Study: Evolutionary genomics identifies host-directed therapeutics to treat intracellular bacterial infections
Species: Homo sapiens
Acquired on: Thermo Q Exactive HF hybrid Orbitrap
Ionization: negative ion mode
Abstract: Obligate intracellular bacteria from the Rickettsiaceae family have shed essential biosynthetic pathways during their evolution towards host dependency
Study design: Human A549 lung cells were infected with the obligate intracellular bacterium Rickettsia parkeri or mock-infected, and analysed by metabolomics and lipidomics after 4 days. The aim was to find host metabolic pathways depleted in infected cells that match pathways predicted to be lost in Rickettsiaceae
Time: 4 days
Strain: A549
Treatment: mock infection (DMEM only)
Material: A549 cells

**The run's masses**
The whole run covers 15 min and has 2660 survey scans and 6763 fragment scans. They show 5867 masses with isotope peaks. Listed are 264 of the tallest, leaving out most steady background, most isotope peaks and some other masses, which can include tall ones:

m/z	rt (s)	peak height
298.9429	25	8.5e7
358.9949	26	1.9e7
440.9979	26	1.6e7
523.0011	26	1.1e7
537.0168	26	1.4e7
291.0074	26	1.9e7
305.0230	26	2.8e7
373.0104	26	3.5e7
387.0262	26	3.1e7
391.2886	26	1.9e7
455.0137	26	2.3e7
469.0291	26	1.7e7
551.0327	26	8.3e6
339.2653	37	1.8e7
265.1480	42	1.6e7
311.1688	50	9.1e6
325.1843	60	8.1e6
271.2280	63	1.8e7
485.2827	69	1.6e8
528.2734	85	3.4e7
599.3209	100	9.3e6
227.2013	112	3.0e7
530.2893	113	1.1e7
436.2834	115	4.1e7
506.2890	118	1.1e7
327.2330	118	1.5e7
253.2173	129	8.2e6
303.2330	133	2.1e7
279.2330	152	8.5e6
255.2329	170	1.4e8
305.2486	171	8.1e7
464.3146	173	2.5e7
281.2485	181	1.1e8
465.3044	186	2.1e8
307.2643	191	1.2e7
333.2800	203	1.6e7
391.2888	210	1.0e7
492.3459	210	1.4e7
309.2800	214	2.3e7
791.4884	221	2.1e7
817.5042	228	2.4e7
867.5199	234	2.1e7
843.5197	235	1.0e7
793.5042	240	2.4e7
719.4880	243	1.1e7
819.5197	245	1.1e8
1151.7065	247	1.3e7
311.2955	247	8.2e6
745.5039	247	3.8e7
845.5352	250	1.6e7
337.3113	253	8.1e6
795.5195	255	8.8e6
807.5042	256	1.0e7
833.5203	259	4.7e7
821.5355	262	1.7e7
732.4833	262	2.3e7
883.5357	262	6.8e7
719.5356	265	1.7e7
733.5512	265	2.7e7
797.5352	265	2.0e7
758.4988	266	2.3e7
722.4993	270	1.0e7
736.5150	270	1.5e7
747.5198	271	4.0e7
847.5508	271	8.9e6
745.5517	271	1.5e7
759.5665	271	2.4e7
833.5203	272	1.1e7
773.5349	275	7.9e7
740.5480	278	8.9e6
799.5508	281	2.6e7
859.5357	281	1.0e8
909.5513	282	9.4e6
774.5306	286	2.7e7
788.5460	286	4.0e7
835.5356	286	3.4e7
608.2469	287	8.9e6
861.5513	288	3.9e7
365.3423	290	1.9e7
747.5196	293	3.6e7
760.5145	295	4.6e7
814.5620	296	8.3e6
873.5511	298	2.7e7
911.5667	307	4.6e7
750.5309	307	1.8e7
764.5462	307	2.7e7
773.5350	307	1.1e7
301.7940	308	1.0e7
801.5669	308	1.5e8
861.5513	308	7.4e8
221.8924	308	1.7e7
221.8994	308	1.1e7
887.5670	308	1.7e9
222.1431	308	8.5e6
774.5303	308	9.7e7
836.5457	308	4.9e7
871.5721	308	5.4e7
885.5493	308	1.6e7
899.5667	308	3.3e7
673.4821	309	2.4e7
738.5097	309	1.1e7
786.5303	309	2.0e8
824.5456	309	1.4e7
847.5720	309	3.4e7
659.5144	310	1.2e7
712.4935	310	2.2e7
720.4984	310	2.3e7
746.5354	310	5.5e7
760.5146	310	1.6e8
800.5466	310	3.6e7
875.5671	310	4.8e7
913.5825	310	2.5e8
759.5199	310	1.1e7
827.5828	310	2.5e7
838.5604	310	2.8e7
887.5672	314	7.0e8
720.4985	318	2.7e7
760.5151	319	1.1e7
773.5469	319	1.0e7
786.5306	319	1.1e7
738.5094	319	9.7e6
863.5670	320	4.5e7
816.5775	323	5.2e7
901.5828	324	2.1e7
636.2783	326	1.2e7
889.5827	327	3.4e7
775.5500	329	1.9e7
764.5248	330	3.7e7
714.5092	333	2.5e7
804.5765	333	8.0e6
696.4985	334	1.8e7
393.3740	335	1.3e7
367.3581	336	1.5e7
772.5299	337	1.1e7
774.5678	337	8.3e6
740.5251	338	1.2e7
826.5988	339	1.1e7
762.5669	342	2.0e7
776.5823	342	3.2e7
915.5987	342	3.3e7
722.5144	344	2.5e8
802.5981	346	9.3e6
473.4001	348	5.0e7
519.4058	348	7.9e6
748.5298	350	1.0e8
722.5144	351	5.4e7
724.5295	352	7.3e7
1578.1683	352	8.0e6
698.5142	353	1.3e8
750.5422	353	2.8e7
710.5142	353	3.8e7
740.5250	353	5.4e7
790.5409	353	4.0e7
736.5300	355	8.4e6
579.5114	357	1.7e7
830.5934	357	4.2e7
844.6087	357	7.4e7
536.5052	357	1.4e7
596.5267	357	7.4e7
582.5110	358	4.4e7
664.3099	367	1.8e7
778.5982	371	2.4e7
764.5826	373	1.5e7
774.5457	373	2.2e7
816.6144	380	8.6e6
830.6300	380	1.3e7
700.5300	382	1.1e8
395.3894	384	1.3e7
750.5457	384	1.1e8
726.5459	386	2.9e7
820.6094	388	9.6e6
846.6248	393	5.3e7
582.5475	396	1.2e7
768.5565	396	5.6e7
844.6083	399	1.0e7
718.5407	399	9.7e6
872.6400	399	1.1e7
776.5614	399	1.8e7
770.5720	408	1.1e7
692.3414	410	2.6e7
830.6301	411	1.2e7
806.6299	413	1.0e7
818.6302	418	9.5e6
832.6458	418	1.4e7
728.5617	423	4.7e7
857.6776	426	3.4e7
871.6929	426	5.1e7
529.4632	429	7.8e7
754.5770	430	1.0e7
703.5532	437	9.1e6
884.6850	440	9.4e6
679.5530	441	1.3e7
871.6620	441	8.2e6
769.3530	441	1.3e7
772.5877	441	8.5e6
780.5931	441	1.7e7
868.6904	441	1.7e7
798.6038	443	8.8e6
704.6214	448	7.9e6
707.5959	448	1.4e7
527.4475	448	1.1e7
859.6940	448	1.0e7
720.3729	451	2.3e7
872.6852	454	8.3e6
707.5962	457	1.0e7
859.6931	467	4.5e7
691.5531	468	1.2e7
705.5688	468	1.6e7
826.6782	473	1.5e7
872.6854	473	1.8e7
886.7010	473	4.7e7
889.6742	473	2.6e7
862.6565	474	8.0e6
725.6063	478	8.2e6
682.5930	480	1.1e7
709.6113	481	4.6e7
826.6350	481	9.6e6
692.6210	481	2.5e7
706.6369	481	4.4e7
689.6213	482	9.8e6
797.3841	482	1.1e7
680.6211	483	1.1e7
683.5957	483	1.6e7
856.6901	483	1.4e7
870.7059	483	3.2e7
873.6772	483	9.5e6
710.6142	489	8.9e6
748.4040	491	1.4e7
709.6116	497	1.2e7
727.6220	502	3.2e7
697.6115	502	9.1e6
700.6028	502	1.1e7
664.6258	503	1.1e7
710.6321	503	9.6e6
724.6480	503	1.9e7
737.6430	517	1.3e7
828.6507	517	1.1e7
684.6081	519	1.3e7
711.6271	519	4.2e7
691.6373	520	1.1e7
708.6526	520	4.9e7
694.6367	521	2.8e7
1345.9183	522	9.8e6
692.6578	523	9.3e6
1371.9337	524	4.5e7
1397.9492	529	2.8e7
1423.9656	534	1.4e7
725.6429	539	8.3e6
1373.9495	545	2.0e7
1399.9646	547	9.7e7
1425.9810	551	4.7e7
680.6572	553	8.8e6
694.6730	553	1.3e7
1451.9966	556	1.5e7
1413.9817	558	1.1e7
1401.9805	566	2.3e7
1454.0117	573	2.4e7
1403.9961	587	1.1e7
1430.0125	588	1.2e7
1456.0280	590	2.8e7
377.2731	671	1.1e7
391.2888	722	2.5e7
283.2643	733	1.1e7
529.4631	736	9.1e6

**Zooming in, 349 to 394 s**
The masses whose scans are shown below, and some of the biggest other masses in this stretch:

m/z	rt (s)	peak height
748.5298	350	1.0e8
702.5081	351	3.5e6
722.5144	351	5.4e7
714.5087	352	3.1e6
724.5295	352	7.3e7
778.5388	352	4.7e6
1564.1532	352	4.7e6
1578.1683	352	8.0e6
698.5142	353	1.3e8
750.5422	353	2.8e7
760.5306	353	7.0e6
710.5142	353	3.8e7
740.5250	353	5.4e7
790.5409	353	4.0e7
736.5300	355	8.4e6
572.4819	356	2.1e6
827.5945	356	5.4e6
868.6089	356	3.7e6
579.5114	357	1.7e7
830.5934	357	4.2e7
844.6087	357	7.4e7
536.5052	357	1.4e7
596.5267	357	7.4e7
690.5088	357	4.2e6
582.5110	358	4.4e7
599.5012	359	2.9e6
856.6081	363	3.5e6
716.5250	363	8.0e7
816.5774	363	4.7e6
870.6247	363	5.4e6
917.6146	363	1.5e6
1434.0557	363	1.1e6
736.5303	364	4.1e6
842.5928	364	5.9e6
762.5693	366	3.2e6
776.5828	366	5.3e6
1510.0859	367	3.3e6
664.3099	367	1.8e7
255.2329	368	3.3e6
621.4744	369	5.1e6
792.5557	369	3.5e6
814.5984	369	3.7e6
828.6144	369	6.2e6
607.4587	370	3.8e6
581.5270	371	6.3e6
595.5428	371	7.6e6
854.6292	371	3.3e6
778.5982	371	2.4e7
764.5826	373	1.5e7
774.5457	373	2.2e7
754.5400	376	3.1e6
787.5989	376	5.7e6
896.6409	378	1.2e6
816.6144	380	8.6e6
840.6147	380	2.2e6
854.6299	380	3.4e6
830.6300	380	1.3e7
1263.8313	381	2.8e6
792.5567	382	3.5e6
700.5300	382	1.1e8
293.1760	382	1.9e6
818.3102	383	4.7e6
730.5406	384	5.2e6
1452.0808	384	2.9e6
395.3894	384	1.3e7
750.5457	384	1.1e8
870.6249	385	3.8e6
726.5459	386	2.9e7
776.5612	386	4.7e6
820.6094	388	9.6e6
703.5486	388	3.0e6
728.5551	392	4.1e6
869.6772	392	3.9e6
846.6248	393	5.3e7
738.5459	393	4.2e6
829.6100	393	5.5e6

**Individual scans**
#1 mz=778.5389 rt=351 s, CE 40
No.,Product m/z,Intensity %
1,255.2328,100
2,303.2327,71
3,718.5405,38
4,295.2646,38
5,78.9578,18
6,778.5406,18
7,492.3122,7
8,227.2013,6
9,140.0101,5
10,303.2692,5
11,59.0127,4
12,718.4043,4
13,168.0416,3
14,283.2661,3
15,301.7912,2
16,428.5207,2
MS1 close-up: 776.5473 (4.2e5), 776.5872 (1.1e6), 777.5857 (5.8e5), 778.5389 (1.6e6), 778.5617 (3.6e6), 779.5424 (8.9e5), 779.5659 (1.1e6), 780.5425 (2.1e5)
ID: Ion C44H77NO8P-, likely [M-H]- of C44H78NO8P; structure open. Likely class: Glycerophospholipids.
Peak formulas, by exact mass:
- 778.5406 C44H77NO8P- precursor
- 303.2692 C21H35O-
- 303.2327 C20H31O2-
- 295.2646 C19H35O2-
- 255.2328 C16H31O2-
- 227.2013 C14H27O2-

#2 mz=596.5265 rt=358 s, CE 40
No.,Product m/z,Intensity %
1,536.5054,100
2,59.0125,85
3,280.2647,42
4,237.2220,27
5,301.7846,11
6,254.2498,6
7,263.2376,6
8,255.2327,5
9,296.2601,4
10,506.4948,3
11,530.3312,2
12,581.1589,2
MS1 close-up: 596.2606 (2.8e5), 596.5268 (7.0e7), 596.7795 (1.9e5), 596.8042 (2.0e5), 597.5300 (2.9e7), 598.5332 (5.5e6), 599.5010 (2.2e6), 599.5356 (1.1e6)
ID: Composition C36H70NO5-; not identified further. Likely class: Sphingolipids.
Peak formulas, by exact mass:
- 536.5054 C34H66NO3- loss of C2H4O2
- 280.2647 C18H34NO-
- 263.2376 C18H31O-
- 255.2327 C16H31O2-
- 237.2220 C16H29O-

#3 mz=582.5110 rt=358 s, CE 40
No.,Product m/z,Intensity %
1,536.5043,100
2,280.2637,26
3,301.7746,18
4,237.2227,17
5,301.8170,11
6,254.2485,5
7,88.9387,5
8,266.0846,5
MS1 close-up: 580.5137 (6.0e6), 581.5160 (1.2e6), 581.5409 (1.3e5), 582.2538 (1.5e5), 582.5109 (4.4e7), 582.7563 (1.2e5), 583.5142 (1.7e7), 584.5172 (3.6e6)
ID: Elutes with scan 2, and together they fit one molecule, C34H67NO3, as [M+CH3COO]- there and [M+HCOO]- here. So this ion is probably C35H68NO5-.
Peak formulas, by exact mass:
- 536.5043 C34H66NO3- loss of CH2O2
- 280.2637 C18H34NO-
- 254.2485 C16H32NO-
- 237.2227 C16H29O-

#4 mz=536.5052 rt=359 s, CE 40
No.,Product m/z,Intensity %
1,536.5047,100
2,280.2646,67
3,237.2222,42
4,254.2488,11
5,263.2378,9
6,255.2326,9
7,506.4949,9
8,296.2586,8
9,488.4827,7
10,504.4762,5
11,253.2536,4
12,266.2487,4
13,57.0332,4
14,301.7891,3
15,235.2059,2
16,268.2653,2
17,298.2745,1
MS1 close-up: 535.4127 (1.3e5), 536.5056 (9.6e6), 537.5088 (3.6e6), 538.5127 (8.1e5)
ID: Appears at about the same time as scan 2, and together they fit one molecule, C34H67NO3, as [M+CH3COO]- there and [M-H]- here. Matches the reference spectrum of Cer 34:1;O2: C34H67NO3, ion [M-H]-. Belongs to ceramide.
Peak formulas, by exact mass:
- 536.5047 C34H66NO3- precursor
- 506.4949 C33H64NO2- loss of CH2O
- 488.4827 C33H62NO- loss of CH4O2
- 296.2586 C18H34NO2-
- 280.2646 C18H34NO-
- 263.2378 C18H31O-
- 255.2326 C16H31O2-
- 254.2488 C16H32NO-
- 237.2222 C16H29O-

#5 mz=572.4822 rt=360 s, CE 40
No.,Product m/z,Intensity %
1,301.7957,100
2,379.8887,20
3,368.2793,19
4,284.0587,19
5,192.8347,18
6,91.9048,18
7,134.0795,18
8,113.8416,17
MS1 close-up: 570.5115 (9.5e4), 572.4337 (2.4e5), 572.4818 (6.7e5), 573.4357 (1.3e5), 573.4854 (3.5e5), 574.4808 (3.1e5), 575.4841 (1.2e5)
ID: Composition C34H67ClNO3-; not identified further. Another ion of the same compound would help confirm this. Some main peaks are unassigned, so the spectrum may be mixed.

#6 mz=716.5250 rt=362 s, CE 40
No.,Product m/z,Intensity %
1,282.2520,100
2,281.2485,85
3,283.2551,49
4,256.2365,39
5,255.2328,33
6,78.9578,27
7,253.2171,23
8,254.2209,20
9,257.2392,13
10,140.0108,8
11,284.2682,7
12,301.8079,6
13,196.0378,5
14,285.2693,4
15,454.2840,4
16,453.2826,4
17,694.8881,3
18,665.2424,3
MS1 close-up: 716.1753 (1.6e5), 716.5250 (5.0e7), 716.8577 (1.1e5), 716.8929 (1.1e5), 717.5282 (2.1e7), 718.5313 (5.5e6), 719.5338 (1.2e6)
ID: [M-H]- of PE 16:0_18:1, C39H76NO8P (rule-based lipid annotation). Chain lengths come from the fragments; sn-positions and double-bond positions are open.
Peak formulas, by exact mass:
- 281.2485 C18H33O2-
- 255.2328 C16H31O2-
- 253.2171 C16H29O2-
- 196.0378 C5H11NO5P-
- 140.0108 C2H7NO4P-

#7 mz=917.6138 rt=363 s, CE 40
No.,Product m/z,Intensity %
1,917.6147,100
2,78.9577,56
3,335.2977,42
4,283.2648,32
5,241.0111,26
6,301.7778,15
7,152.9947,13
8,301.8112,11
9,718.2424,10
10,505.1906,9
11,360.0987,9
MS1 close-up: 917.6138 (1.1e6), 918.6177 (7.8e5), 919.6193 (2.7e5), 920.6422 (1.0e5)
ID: Tentative composition C49H90O13P-. The call may need more than this one scan.

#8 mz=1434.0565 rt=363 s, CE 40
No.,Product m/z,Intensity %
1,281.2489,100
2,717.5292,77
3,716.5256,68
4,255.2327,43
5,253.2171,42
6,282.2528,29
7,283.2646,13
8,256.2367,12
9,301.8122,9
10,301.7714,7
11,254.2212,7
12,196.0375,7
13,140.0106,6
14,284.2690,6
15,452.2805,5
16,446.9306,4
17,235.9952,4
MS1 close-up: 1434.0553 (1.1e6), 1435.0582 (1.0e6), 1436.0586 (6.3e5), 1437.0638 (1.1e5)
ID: Comes out with scan 6, and the two masses fit one molecule, C39H76NO8P, as [M-H]- there and [2M-H]- here. That would make the ion C78H151N2O16P2-.
Peak formulas, by exact mass:
- 452.2805 C28H38NO4-
- 283.2646 C18H35O2-
- 281.2489 C18H33O2-
- 255.2327 C16H31O2-
- 253.2171 C16H29O2-
- 196.0375 C5H11NO5P-

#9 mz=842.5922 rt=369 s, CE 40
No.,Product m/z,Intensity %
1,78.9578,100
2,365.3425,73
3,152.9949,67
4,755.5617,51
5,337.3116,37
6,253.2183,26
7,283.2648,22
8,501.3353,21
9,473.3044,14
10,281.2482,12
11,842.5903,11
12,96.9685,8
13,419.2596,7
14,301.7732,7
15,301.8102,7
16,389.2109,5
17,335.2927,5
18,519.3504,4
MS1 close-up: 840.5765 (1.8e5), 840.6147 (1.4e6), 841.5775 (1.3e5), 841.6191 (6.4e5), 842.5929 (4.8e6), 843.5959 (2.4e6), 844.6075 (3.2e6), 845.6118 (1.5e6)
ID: Level 3: PS 40:2 | C46H86NO10P | [M-H]-. Only the total of carbons and double bonds is known.
Peak formulas, by exact mass:
- 842.5903 C46H85NO10P- precursor
- 501.3353 C27H50O6P-
- 473.3044 C25H46O6P-
- 419.2596 C28H35O3-
- 389.2109 C26H29O3-
- 365.3425 C24H45O2-
- 337.3116 C22H41O2-
- 283.2648 C18H35O2-
- 281.2482 C18H33O2-
- 152.9949 C3H6O5P-

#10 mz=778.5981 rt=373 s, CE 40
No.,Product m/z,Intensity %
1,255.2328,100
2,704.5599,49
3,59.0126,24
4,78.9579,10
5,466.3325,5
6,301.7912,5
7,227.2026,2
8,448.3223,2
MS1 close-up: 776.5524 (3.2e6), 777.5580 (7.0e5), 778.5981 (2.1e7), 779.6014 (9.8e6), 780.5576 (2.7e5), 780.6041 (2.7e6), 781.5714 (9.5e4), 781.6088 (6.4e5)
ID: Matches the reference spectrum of PC O-32:0: C40H82NO7P, ion [M+CH3COO]-. Sum composition; the individual chains are not resolved. Class: ether phosphatidylcholine.
Peak formulas, by exact mass:
- 704.5599 C39H79NO7P- loss of C3H6O2
- 255.2328 C16H31O2-

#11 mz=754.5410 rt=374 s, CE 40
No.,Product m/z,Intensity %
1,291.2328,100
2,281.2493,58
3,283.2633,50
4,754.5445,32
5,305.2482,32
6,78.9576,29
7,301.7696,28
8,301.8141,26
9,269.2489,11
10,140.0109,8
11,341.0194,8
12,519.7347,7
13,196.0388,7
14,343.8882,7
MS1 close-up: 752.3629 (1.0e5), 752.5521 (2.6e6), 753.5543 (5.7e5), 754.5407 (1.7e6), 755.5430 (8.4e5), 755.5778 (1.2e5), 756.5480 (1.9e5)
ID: Lipid: PE 18:0_19:3 (C42H78NO8P, [M-H]-). Double-bond positions are not determined.
Peak formulas, by exact mass:
- 754.5445 C42H77NO8P- precursor
- 305.2482 C20H33O2-
- 291.2328 C19H31O2-
- 283.2633 C18H35O2-
- 281.2493 C18H33O2-
- 269.2489 C17H33O2-
- 196.0388 C5H11NO5P-
- 140.0109 C2H7NO4P-

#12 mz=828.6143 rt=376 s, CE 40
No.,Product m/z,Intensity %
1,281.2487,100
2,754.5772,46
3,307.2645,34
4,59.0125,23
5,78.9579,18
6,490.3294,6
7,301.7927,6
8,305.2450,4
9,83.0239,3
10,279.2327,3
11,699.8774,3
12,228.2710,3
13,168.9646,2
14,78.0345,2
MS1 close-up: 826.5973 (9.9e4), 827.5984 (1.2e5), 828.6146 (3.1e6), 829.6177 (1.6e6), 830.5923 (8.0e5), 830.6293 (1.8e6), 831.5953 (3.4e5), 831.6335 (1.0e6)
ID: Ion C46H87NO9P-, likely [M+CH3COO]- of C44H84NO7P; structure open. Likely class: Glycerophospholipids.
Peak formulas, by exact mass:
- 754.5772 C43H81NO7P- loss of C3H6O2
- 490.3294 C25H49NO6P-
- 307.2645 C20H35O2-
- 281.2487 C18H33O2-

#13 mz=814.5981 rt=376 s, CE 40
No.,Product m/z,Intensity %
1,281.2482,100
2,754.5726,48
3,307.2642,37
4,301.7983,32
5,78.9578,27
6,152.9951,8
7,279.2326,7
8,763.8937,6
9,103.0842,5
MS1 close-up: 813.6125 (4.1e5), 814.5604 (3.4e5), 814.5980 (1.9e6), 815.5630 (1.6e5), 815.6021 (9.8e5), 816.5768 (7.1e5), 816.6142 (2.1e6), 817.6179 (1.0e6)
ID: Comes out with scan 12, and together they fit one molecule, C44H84NO7P, as [M+CH3COO]- there and [M+HCOO]- here. That would make the ion C45H85NO9P-.
Peak formulas, by exact mass:
- 754.5726 C43H81NO7P- loss of C2H4O2
- 307.2642 C20H35O2-
- 281.2482 C18H33O2-
- 279.2326 C18H31O2-
- 152.9951 C3H6O5P-

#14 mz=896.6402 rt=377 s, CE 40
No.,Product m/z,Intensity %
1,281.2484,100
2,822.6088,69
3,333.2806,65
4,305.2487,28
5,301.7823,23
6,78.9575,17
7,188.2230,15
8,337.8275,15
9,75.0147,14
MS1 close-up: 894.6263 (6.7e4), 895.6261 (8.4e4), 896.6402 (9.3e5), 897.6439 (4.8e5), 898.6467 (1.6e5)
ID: Lipid PC 40:4 (C48H88NO8P, [M+CH3COO]-); chains and positions are not fixed.
Peak formulas, by exact mass:
- 333.2806 C22H37O2-
- 305.2487 C20H33O2-
- 281.2484 C18H33O2-

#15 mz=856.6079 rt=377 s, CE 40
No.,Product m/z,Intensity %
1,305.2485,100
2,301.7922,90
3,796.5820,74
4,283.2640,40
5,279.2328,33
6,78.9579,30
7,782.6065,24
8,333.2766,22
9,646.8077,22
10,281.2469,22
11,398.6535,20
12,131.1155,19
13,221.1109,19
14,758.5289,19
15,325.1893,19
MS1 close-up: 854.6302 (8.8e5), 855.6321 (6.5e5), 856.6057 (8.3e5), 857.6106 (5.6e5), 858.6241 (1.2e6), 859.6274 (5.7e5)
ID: PC 18:0_20:3, C46H86NO8P, [M+HCOO]-; phosphatidylcholine by its class-specific fragments. Chain lengths come from the fragments; sn-positions and double-bond positions are open.
Peak formulas, by exact mass:
- 782.6065 C45H85NO7P- loss of C2H2O3
- 325.1893 C17H27NO5-•
- 305.2485 C20H33O2-
- 283.2640 C18H35O2-
- 279.2328 C18H31O2-

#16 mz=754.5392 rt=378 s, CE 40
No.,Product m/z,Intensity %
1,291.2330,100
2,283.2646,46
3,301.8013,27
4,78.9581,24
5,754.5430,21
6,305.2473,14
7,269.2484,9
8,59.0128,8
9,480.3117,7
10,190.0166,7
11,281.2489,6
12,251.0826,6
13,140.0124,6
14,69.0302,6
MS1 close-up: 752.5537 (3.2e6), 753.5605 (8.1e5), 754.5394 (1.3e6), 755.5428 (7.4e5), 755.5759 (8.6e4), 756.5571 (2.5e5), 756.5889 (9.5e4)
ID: phosphatidylethanolamine; PE 18:0_19:3; C42H78NO8P; [M-H]-.
Peak formulas, by exact mass:
- 754.5430 C42H77NO8P- precursor
- 305.2473 C20H33O2-
- 291.2330 C19H31O2-
- 283.2646 C18H35O2-
- 281.2489 C18H33O2-
- 269.2484 C17H33O2-
- 140.0124 C2H7NO4P-
- 78.9581 O3P-
- 59.0128 C2H3O2-

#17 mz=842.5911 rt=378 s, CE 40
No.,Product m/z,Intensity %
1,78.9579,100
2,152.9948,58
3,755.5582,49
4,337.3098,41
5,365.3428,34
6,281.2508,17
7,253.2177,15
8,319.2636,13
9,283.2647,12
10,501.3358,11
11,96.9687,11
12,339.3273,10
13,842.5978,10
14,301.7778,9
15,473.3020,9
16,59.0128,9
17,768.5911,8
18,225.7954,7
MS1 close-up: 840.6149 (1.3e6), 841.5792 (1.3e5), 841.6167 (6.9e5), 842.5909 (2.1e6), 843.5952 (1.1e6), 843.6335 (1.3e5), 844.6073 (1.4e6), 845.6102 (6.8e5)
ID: phosphatidylserine; PS 16:1_24:1; C46H86NO10P; [M-H]-. Double-bond positions are not determined.
Peak formulas, by exact mass:
- 842.5978 C46H85NO10P- precursor
- 768.5911 C44H83NO7P- loss of C2H2O3
- 755.5582 C43H80O8P- loss of C3H5NO2
- 501.3358 C27H50O6P-
- 473.3020 C25H46O6P-
- 365.3428 C24H45O2-
- 339.3273 C22H43O2-
- 319.2636 C21H35O2-
- 283.2647 C18H35O2-
- 253.2177 C16H29O2-
- 152.9948 C3H6O5P-
- 96.9687 H2O4P-

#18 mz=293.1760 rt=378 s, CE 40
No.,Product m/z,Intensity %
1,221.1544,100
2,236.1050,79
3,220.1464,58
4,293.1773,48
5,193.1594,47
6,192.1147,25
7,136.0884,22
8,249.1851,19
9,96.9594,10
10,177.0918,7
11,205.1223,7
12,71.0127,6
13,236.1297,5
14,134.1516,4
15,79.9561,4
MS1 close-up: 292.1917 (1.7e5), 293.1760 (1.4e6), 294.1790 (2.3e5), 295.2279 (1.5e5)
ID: Level 4: C17H25O4-.
Peak formulas, by exact mass:
- 293.1773 C17H25O4- precursor
- 249.1851 C16H25O2- loss of CO2
- 236.1050 C13H16O4-•
- 221.1544 C14H21O2- loss of C3H4O2
- 220.1464 C14H20O2-•
- 205.1223 C13H17O2- loss of C4H8O2
- 193.1594 C13H21O- loss of C4H4O3
- 192.1147 C12H16O2-•
- 177.0918 C11H13O2- loss of C6H12O2
- 136.0884 C9H12O-•

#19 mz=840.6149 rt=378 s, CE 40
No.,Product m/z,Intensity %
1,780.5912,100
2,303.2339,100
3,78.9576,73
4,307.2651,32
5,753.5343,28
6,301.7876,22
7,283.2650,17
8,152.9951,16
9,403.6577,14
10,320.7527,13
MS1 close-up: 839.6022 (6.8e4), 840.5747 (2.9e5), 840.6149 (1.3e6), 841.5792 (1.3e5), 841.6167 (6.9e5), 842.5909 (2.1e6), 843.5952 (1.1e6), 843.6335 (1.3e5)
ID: Tentatively the lipid PC O-38:4 (C46H86NO7P, [M+HCOO]-).
Peak formulas, by exact mass:
- 780.5912 C45H83NO7P- loss of C2H4O2
- 283.2650 C18H35O2-
- 152.9951 C3H6O5P-

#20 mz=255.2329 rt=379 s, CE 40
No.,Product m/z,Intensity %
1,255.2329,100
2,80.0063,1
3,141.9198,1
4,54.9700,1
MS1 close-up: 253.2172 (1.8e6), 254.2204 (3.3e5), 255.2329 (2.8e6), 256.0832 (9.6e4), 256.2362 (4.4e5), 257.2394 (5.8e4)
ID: Tentative composition C16H31O2-. A better scan would help confirm this.

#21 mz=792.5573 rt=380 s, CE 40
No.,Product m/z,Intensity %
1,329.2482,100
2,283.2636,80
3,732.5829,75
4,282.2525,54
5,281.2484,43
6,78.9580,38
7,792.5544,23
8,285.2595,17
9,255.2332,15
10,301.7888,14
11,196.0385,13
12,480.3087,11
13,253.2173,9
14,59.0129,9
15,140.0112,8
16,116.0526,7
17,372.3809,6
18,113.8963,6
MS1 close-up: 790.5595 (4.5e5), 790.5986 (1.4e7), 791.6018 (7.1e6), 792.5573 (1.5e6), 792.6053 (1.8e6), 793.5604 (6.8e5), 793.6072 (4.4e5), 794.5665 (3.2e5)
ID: Ion C45H79NO8P-, likely [M-H]- of C45H80NO8P; structure open. Likely class: Glycerophospholipids.
Peak formulas, by exact mass:
- 792.5544 C45H79NO8P- precursor
- 480.3087 C23H47NO7P-
- 329.2482 C22H33O2-
- 285.2595 C21H33-
- 283.2636 C18H35O2-
- 281.2484 C18H33O2-
- 255.2332 C16H31O2-
- 253.2173 C16H29O2-
- 196.0385 C5H11NO5P-
- 140.0112 C2H7NO4P-
- 59.0129 C2H3O2-

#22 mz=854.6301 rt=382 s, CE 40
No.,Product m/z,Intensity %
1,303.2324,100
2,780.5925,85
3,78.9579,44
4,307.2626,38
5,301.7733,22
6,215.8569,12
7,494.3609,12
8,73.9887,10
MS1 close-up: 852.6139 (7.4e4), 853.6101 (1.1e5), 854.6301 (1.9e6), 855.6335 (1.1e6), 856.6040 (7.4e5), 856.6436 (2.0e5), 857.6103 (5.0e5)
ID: Comes out with scan 19, and together they fit one molecule, C46H86NO7P, as [M+HCOO]- there and [M+CH3COO]- here. The ion is then C48H89NO9P-.
Peak formulas, by exact mass:
- 780.5925 C45H83NO7P- loss of C3H6O2
- 494.3609 C25H53NO6P-
- 303.2324 C20H31O2-
- 73.9887 CNO3-

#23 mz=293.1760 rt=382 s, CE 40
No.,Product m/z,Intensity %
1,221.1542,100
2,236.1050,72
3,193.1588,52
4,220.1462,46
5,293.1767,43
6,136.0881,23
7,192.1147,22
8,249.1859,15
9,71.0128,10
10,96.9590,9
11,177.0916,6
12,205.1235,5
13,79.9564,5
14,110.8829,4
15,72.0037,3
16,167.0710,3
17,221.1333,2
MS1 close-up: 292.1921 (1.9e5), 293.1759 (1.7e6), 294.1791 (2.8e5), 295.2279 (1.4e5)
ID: Neutral losses: CO2 to 249.1859. Formula: undetermined. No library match.

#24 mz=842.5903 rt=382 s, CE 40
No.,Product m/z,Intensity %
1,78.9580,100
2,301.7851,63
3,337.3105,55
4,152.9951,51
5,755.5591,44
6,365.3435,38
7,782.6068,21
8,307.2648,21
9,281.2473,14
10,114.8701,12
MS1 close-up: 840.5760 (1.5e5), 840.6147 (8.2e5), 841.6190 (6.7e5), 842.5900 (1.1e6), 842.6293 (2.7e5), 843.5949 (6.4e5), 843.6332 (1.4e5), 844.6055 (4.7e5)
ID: [M-H]- of PS 18:1_22:1, C46H86NO10P (rule-based lipid annotation). Chain lengths come from the fragments; sn-positions and double-bond positions are open.
Peak formulas, by exact mass:
- 755.5591 C43H80O8P- loss of C3H5NO2
- 337.3105 C22H41O2-
- 307.2648 C20H35O2-
- 152.9951 C3H6O5P-

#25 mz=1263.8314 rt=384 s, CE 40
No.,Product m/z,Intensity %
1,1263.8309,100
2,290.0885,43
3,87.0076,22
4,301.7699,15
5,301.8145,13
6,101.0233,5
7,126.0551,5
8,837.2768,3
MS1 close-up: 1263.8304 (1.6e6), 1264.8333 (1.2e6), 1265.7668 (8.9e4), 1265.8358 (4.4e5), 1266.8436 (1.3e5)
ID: Composition C65H119N2O21-; not identified further. A better scan would help confirm this.

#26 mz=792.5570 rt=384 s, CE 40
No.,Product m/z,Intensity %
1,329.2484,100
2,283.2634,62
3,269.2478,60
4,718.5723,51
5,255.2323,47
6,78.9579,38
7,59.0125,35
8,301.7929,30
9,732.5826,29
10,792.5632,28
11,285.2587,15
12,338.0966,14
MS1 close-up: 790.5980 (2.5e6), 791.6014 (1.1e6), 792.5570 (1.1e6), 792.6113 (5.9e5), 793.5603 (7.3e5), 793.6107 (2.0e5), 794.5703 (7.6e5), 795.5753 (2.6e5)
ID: Ion C45H79NO8P-, likely [M-H]- of C45H80NO8P; structure open. Likely class: Glycerophospholipids.
Peak formulas, by exact mass:
- 792.5632 C45H79NO8P- precursor
- 329.2484 C22H33O2-
- 285.2587 C21H33-
- 283.2634 C18H35O2-
- 269.2478 C17H33O2-
- 255.2323 C16H31O2-

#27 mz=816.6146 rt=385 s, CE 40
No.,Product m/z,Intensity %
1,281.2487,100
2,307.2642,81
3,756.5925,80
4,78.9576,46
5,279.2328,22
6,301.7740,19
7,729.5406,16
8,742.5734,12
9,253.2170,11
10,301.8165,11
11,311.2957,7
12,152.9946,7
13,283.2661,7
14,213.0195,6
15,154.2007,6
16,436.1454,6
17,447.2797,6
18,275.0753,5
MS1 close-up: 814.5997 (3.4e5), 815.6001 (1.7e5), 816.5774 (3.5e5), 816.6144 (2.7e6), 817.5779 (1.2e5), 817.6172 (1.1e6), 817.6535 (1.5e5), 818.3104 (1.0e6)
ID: Tentative composition C45H87NO9P-.
Peak formulas, by exact mass:
- 756.5925 C43H83NO7P- loss of C2H4O2
- 742.5734 C42H81NO7P- loss of C3H6O2
- 311.2957 C20H39O2-
- 307.2642 C20H35O2-
- 281.2487 C18H33O2-
- 279.2328 C18H31O2-
- 253.2170 C16H29O2-

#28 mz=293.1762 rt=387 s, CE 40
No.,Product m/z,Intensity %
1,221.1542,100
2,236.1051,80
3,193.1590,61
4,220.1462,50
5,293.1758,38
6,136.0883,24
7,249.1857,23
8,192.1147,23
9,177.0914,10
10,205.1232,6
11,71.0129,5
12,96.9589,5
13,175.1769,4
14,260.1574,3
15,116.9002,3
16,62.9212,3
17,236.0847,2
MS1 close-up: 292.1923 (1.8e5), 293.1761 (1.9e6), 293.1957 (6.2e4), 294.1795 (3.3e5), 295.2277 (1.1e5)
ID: Neutral losses: CO2 to 249.1857. Formula: undetermined. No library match.

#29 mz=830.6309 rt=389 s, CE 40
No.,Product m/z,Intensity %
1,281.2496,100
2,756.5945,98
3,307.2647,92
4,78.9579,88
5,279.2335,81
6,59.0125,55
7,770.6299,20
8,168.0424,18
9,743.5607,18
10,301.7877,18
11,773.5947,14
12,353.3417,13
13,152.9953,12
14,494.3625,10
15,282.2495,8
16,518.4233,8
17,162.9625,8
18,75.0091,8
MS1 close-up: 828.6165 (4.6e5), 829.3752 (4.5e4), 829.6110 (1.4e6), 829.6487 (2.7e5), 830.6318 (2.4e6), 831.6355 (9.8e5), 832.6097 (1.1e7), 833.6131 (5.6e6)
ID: Composition C46H89NO9P-; not identified further.

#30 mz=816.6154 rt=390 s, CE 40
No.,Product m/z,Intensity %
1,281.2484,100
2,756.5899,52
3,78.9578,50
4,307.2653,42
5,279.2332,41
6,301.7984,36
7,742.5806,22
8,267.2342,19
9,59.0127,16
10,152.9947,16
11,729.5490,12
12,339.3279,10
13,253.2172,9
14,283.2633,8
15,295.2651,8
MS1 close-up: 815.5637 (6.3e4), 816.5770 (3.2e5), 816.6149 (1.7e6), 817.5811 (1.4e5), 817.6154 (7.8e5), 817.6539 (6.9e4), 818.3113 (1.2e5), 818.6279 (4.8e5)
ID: Tentative composition C45H87NO9P-.

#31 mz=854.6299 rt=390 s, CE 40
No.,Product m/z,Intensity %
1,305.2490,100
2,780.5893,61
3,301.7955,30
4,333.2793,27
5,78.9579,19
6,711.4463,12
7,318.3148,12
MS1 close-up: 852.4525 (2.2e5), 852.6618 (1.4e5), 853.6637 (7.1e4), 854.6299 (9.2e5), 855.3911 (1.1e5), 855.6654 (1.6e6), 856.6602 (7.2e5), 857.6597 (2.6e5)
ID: Elutes with scan 19, and the two masses fit one molecule, C46H86NO7P, as [M+HCOO]- there and [M+CH3COO]- here. That would make the ion C48H89NO9P-.
Peak formulas, by exact mass:
- 780.5893 C45H83NO7P- loss of C3H6O2
- 333.2793 C22H37O2-
- 305.2490 C20H33O2-

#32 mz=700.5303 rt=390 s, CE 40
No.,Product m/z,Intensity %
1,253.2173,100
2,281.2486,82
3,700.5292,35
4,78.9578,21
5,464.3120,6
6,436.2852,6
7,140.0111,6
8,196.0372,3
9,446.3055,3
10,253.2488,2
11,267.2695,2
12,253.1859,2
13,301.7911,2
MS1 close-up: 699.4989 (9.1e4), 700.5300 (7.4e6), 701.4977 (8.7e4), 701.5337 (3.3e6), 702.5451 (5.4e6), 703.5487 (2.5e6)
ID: Ion C39H75NO7P-, likely [M-H]- of C39H76NO7P; structure open. A better scan would help confirm this.
Peak formulas, by exact mass:
- 700.5292 C39H75NO7P- precursor
- 281.2486 C18H33O2-
- 253.2173 C16H29O2-
- 140.0111 C2H7NO4P-

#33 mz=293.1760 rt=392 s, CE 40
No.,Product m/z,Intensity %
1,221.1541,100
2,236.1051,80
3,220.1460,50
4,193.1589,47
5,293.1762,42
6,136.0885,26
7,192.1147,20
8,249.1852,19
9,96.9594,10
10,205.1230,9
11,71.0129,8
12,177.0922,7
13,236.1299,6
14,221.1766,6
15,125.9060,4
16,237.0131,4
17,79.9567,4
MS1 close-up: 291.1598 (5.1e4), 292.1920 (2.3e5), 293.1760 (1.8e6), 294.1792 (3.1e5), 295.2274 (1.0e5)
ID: Neutral losses: CO2 to 249.1852. Formula candidates: C17H25O4- 0.90. Assuming C17H25O4-: assigned product ions: 249.1852 C16H25O2-, 221.1541 C14H21O2-, 205.1230 C13H17O2-, 193.1589 C13H21O-, 177.0922 C11H13O2-, 71.0129 C3H3O2-. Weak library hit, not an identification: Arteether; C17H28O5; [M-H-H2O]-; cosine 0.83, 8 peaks.

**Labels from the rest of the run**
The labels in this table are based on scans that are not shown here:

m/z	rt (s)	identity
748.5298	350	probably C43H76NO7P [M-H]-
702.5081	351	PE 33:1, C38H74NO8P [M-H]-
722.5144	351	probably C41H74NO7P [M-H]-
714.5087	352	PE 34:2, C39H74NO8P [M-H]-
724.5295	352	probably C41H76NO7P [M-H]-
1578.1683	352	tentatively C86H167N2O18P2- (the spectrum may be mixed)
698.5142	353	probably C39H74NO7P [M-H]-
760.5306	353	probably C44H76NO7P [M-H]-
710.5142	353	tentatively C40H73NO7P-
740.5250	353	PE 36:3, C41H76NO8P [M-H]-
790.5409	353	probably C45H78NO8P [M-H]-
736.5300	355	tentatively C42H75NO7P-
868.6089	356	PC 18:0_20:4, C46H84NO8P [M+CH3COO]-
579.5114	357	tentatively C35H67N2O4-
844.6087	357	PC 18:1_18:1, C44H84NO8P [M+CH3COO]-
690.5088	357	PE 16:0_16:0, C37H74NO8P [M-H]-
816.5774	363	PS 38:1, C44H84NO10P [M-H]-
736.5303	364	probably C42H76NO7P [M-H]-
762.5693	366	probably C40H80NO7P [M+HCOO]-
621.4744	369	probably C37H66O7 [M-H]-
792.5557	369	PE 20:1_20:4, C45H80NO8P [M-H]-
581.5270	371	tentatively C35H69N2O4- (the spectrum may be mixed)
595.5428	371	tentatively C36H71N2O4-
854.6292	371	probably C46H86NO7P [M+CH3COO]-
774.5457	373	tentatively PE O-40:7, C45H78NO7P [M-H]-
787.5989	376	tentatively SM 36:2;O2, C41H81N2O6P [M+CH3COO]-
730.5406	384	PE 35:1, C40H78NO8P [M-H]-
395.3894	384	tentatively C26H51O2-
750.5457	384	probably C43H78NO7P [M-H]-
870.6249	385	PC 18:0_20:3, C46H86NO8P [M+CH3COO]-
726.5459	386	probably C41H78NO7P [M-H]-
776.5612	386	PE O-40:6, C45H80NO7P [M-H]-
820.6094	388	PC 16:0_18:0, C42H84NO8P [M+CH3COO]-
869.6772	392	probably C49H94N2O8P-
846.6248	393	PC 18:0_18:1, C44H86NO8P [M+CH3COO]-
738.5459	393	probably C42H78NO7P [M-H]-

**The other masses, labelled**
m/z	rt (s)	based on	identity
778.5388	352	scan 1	probably C44H78NO8P [M-H]-
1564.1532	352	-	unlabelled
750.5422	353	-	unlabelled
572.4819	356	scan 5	probably C34H67ClNO3- (the spectrum may be mixed)
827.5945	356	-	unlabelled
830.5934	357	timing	probably [M+HCOO]- of the molecule that gives 844.6087 (PC 18:1_18:1)
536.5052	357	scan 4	putatively Cer 34:1;O2, C34H67NO3 [M-H]-
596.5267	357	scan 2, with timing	probably [M+CH3COO]- of the molecule that gives 536.5052 (putatively Cer 34:1;O2)
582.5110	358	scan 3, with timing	probably [M+HCOO]- of the molecule that gives 536.5052 (putatively Cer 34:1;O2)
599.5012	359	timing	probably [M+NO3]- of the molecule that gives 536.5052 (putatively Cer 34:1;O2)
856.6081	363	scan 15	PC 18:0_20:3, C46H86NO8P [M+HCOO]-
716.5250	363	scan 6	PE 16:0_18:1, C39H76NO8P [M-H]-
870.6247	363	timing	probably [M+CH3COO]- of the molecule that gives 856.6081 (PC 18:0_20:3)
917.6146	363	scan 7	tentatively C49H90O13P-
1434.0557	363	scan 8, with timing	probably [2M-H]- of the molecule that gives 716.5250 (PE 16:0_18:1)
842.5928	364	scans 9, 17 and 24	PS 40:2, C46H86NO10P [M-H]-
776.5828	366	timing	probably [M+CH3COO]- of the molecule that gives 762.5693 (C40H80NO7P)
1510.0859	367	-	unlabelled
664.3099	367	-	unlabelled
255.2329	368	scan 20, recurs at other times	tentatively C16H31O2- (perhaps background, or a peak's tail)
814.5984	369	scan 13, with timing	probably [M+HCOO]- of the molecule that gives 828.6144 (C44H84NO7P)
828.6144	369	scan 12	probably C44H84NO7P [M+CH3COO]-
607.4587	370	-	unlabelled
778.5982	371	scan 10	putatively PC O-32:0, C40H82NO7P [M+CH3COO]-
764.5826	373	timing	probably [M+HCOO]- of the molecule that gives 778.5982 (putatively PC O-32:0)
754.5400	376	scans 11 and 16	PE 18:0_19:3, C42H78NO8P [M-H]-
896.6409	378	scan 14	PC 40:4, C48H88NO8P [M+CH3COO]-
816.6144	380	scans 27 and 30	tentatively C45H87NO9P-
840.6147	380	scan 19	tentatively PC O-38:4, C46H86NO7P [M+HCOO]-
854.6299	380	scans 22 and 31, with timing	probably [M+CH3COO]- of the molecule that gives 840.6147 (tentatively PC O-38:4)
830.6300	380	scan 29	probably C46H89NO9P-
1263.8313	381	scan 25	probably C65H119N2O21-
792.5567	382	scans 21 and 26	probably C45H80NO8P [M-H]-
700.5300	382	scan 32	probably C39H76NO7P [M-H]-
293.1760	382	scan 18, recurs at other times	C17H25O4- (perhaps background, or a peak's tail)
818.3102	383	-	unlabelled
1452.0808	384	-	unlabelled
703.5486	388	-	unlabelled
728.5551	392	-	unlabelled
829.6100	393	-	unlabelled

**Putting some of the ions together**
- At 357 s, 2 masses probably come from one molecule, PC 18:1_18:1 (C44H84NO8P): 844.6087 [M+CH3COO]- and 830.5934 [M+HCOO]-.
- At 357 s, 4 masses probably come from one molecule, putatively Cer 34:1;O2 (C34H67NO3): 536.5052 [M-H]-, 582.5110 [M+HCOO]-, 596.5267 [M+CH3COO]- and 599.5012 [M+NO3]-.
- At 363 s, 2 masses probably come from one molecule, PC 18:0_20:3 (C46H86NO8P): 856.6081 [M+HCOO]- and 870.6247 [M+CH3COO]-.
- At 363 s, 2 masses probably come from one molecule, PE 16:0_18:1 (C39H76NO8P): 716.5250 [M-H]- and 1434.0557 [2M-H]-.
- At 366 s, 2 masses probably come from one molecule, C40H80NO7P: 762.5693 [M+HCOO]- and 776.5828 [M+CH3COO]-.
- At 369 s, 2 masses probably come from one molecule, C44H84NO7P: 828.6144 [M+CH3COO]- and 814.5984 [M+HCOO]-.
- At 371 s, 2 masses probably come from one molecule, putatively PC O-32:0 (C40H82NO7P): 778.5982 [M+CH3COO]- and 764.5826 [M+HCOO]-.
- At 380 s, 2 masses probably come from one molecule, tentatively PC O-38:4 (C46H86NO7P): 840.6147 [M+HCOO]- and 854.6299 [M+CH3COO]-.